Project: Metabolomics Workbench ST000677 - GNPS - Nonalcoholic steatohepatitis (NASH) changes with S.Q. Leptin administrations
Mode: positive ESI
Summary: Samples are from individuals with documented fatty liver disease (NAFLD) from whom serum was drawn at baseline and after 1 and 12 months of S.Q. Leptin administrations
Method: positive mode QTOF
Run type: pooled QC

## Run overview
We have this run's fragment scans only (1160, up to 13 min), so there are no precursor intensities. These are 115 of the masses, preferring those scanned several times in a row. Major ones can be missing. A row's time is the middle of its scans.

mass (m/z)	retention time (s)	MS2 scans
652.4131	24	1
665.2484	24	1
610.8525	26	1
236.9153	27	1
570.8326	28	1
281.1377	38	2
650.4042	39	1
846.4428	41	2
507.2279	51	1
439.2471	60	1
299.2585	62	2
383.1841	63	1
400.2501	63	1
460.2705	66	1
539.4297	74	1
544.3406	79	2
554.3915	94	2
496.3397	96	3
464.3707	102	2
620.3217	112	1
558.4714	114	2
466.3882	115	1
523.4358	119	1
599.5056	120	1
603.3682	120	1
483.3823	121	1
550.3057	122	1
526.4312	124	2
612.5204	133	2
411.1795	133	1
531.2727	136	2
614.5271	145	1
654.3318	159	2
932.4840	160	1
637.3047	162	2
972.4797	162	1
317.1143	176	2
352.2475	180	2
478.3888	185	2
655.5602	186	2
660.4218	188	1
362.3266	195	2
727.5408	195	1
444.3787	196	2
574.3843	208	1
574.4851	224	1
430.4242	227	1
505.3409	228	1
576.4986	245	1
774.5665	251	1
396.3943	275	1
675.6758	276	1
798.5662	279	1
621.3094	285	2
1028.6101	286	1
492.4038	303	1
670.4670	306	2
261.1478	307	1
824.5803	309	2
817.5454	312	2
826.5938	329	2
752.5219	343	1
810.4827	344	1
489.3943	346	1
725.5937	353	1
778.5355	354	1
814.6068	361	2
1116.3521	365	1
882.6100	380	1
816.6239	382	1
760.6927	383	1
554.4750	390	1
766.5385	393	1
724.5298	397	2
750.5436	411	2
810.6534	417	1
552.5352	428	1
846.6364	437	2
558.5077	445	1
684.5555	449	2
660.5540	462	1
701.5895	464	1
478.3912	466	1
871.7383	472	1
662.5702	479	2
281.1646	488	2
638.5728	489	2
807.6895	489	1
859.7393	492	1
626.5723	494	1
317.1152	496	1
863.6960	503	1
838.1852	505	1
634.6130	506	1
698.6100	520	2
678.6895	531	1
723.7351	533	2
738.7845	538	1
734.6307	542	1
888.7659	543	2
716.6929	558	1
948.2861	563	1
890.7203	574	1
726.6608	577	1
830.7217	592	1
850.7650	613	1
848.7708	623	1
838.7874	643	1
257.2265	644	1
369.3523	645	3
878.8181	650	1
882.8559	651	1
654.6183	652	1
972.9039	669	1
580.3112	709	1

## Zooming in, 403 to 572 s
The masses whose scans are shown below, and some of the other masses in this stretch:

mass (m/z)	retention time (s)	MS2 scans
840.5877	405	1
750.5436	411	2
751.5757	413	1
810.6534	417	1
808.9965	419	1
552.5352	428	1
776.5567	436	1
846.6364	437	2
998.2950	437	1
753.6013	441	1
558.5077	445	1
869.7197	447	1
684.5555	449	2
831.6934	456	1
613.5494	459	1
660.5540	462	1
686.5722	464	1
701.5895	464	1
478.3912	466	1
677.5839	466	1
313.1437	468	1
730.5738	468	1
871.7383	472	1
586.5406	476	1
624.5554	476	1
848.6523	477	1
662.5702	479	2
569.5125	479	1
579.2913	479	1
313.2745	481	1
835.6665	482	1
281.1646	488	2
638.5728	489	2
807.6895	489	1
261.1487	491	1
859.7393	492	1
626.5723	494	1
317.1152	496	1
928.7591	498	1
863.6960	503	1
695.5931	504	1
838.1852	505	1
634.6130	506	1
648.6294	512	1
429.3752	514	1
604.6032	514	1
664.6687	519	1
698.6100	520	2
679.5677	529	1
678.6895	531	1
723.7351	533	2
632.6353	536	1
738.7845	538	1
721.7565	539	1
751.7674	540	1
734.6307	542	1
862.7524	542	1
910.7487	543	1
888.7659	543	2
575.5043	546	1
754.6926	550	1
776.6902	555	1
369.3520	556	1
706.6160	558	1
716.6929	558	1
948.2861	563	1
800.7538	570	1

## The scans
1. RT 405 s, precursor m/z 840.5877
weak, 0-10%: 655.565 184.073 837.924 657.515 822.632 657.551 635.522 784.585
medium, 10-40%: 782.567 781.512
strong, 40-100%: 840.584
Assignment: Tentative composition C48H84NNaO7P+. Estimated probability 0.80. Class: Glycerophospholipids.
Peak formulas, by exact mass:
840.584 C48H84NNaO7P+ (precursor)
781.512 C45H75NaO7P+ loss of C3H9N

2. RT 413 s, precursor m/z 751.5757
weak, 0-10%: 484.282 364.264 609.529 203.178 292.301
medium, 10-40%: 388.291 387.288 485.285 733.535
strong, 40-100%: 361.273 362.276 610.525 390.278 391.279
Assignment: Candidate ion formulas, none certain: C43H80N2O6P+ 0.20.

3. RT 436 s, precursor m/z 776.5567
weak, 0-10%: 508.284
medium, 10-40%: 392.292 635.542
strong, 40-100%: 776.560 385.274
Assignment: A weak lead: PE O-40:7, C45H78NO7P, [M+H]+. Estimated probability 0.51.
Peak formulas, by exact mass:
776.560 C45H79NO7P+ (precursor)
635.542 C43H71O3+ loss of C2H8NO4P
385.274 C25H37O3+

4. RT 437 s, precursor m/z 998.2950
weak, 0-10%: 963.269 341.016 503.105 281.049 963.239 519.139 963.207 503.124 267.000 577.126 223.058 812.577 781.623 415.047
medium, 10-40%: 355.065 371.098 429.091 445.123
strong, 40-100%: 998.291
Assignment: Reads as siloxane background ion. Estimated probability 0.95.

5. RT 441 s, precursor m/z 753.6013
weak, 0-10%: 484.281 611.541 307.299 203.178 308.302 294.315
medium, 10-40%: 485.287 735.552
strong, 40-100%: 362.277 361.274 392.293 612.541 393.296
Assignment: Candidate ion formulas, none certain: C43H81N2O8+ 0.09.

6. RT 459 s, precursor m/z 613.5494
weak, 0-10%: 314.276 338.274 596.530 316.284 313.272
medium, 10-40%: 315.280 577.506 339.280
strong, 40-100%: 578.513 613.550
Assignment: Tentative composition C36H73N2O5+. Estimated probability 0.59.
Peak formulas, by exact mass:
613.550 C36H73N2O5+ (precursor)
578.513 C36H68NO4+ loss of H2O + NH3
577.506 C36H67NO4+•
315.280 C21H35N2+
313.272 C19H37O3+

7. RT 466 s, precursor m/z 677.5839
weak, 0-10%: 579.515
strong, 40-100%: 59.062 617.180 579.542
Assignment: Tentative composition C41H77N2O5+. Another ion of the same compound would help confirm this.

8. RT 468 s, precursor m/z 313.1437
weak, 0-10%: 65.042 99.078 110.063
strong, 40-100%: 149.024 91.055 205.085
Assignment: Likely Benzyl butyl phthalate, CCCCOC(=O)c1ccccc1C(=O)OCc1ccccc1 or a close isomer (C19H20O4, [M+H]+). Estimated probability 0.80. Class: Benzene and substituted derivatives. A better scan would help confirm this.
Peak formulas, by exact mass:
205.085 C12H13O3+ loss of C7H8O
149.024 C8H5O3+ loss of C11H16O

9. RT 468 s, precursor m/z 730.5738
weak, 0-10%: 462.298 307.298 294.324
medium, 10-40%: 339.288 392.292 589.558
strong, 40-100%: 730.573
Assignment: A weak lead: PE O-36:2, C41H80NO7P, [M+H]+. Estimated probability 0.55.
Peak formulas, by exact mass:
730.573 C41H81NO7P+ (precursor)
462.298 C23H45NO6P+
392.292 C20H43NO4P+
339.288 C21H39O3+
307.298 C21H39O+

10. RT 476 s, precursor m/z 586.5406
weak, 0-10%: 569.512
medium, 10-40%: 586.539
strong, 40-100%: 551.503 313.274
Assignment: diacylglycerol; DG 16:0_16:0; C35H68O5; [M+NH4]+.
Peak formulas, by exact mass:
586.539 C35H72NO5+ (precursor)
569.512 C35H69O5+ loss of NH3
551.503 C35H67O4+ loss of H2O + NH3
313.274 C19H37O3+

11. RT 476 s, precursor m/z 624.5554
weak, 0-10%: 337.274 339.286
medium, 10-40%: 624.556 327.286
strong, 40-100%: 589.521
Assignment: Ion formula C38H74NO5+; adduct and structure open. A better scan would help confirm this.

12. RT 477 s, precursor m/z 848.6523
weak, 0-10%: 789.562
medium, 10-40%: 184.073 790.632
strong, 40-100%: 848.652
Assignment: Tentative composition C50H91NO7P+.

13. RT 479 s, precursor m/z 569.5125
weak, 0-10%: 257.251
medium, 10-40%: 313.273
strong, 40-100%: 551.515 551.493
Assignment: Elutes with scan 10, and together they fit one molecule, C35H68O5, as [M+NH4]+ there and [M+H]+ here. So this ion is probably C35H69O5+.

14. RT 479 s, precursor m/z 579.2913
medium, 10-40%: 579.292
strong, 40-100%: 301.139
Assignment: Tentative composition C32H44NaO8+. A better scan would help confirm this. Estimated probability 0.76.
Peak formulas, by exact mass:
579.292 C32H44NaO8+ (precursor)
301.139 C16H22NaO4+

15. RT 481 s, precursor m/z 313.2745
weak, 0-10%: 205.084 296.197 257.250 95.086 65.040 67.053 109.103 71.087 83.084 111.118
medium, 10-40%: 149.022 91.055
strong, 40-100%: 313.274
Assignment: Fragments with one fitting formula: 95.086 C7H11+, 91.055 C7H7+. Commonly read as 91.055 (benzyl or tropylium), though other structures fit.

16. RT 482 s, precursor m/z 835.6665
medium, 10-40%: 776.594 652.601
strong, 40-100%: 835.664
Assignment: Likely the lipid SM 42:2;O2 (C47H93N2O6P, [M+Na]+). Estimated probability 0.82.
Peak formulas, by exact mass:
835.664 C47H93N2NaO6P+ (precursor)
776.594 C44H84NNaO6P+ loss of C3H9N

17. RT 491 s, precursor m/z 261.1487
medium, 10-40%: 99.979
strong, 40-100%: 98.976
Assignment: Tentative composition C16H21O3+. May be an in-source fragment.

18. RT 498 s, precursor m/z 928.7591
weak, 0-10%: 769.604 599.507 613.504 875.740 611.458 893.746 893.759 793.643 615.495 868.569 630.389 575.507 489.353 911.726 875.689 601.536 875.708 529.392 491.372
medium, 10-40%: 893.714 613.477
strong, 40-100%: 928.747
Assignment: Tentative composition C57H102NO8+. This spectrum alone may not be enough to confirm it.

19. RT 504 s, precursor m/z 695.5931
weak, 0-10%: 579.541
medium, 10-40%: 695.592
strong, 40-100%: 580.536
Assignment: Ion formula C41H79N2O6+; adduct and structure open. Another ion of the same compound would help confirm this.

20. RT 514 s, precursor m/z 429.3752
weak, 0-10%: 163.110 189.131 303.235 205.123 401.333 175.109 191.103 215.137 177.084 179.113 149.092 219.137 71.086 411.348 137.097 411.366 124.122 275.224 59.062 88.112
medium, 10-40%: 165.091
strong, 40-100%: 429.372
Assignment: Tentative composition C29H49O2+. A better scan would help confirm this.

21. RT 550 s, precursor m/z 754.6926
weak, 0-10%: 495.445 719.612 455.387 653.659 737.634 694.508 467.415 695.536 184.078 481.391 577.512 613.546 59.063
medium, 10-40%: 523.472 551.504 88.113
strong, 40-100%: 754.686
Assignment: Ion formula C46H92NO6+; adduct and structure open. Estimated probability 0.96. Class: Glycerolipids. A better scan would help confirm this.
Peak formulas, by exact mass:
754.686 C46H92NO6+ (precursor)
551.504 C35H67O4+
523.472 C33H63O4+

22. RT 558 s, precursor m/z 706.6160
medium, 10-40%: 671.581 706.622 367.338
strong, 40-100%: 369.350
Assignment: A weak lead: CE 20:4;O, C47H76O3, [M+NH4]+. A better scan would help confirm this. Estimated probability 0.69.
Peak formulas, by exact mass:
369.350 C27H45+

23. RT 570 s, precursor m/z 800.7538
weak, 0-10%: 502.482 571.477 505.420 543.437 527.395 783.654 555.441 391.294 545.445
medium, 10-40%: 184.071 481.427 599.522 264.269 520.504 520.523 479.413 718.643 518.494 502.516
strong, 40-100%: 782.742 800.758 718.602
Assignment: Tentative composition C52H98NO4+. A better scan would help confirm this.

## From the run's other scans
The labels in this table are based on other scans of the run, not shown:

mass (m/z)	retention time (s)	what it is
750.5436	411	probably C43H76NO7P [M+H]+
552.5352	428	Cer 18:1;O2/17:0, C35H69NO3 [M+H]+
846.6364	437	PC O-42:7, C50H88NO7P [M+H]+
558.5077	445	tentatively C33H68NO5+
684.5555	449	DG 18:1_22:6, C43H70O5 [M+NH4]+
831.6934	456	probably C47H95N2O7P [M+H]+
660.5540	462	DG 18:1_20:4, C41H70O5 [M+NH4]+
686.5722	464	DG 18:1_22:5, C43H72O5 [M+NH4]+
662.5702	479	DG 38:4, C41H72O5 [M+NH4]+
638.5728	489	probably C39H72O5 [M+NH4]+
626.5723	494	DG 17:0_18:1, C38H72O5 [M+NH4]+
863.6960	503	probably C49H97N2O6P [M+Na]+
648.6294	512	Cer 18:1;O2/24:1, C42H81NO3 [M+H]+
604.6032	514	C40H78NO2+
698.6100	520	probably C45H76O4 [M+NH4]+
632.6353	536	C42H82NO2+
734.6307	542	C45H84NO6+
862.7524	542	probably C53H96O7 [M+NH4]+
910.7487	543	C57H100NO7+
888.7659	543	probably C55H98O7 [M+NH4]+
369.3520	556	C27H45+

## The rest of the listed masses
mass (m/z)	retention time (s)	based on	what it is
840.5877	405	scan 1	tentatively C48H84NNaO7P+
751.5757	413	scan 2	not assigned
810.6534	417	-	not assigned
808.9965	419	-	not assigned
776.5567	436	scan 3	tentatively PE O-40:7, C45H78NO7P [M+H]+
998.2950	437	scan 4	probably a siloxane background ion
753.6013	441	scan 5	not assigned
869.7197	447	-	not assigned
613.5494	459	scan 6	tentatively C36H73N2O5+
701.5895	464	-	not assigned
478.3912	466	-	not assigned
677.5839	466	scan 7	tentatively C41H77N2O5+
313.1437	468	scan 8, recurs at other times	likely Benzyl butyl phthalate or an isomer, C19H20O4 [M+H]+, usually a lab contaminant (perhaps background, or a peak's tail)
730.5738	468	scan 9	tentatively PE O-36:2, C41H80NO7P [M+H]+
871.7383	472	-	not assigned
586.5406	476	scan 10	DG 16:0_16:0, C35H68O5 [M+NH4]+
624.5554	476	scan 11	probably C38H74NO5+
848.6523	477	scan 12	tentatively C50H91NO7P+
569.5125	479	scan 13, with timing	probably [M+H]+ of the molecule that gives 586.5406 (DG 16:0_16:0)
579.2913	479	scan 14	tentatively C32H44NaO8+
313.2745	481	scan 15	not assigned
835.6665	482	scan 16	likely SM 42:2;O2, C47H93N2O6P [M+Na]+
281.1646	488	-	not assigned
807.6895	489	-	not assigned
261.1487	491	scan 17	tentatively C16H21O3+
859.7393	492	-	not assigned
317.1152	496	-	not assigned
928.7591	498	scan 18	tentatively C57H102NO8+
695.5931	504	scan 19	probably C41H79N2O6+
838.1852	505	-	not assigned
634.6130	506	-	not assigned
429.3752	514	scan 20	tentatively C29H49O2+
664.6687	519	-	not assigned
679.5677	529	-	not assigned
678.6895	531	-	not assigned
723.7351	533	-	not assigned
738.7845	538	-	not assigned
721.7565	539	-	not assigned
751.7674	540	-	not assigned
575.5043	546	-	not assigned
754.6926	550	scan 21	probably C46H92NO6+
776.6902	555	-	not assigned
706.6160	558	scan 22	tentatively CE 20:4;O, C47H76O3 [M+NH4]+
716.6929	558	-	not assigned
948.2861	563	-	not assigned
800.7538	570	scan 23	tentatively C52H98NO4+

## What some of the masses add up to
- At 476 s, 2 masses probably come from one molecule, DG 16:0_16:0 (C35H68O5): 586.5406 [M+NH4]+ and 569.5125 [M+H]+.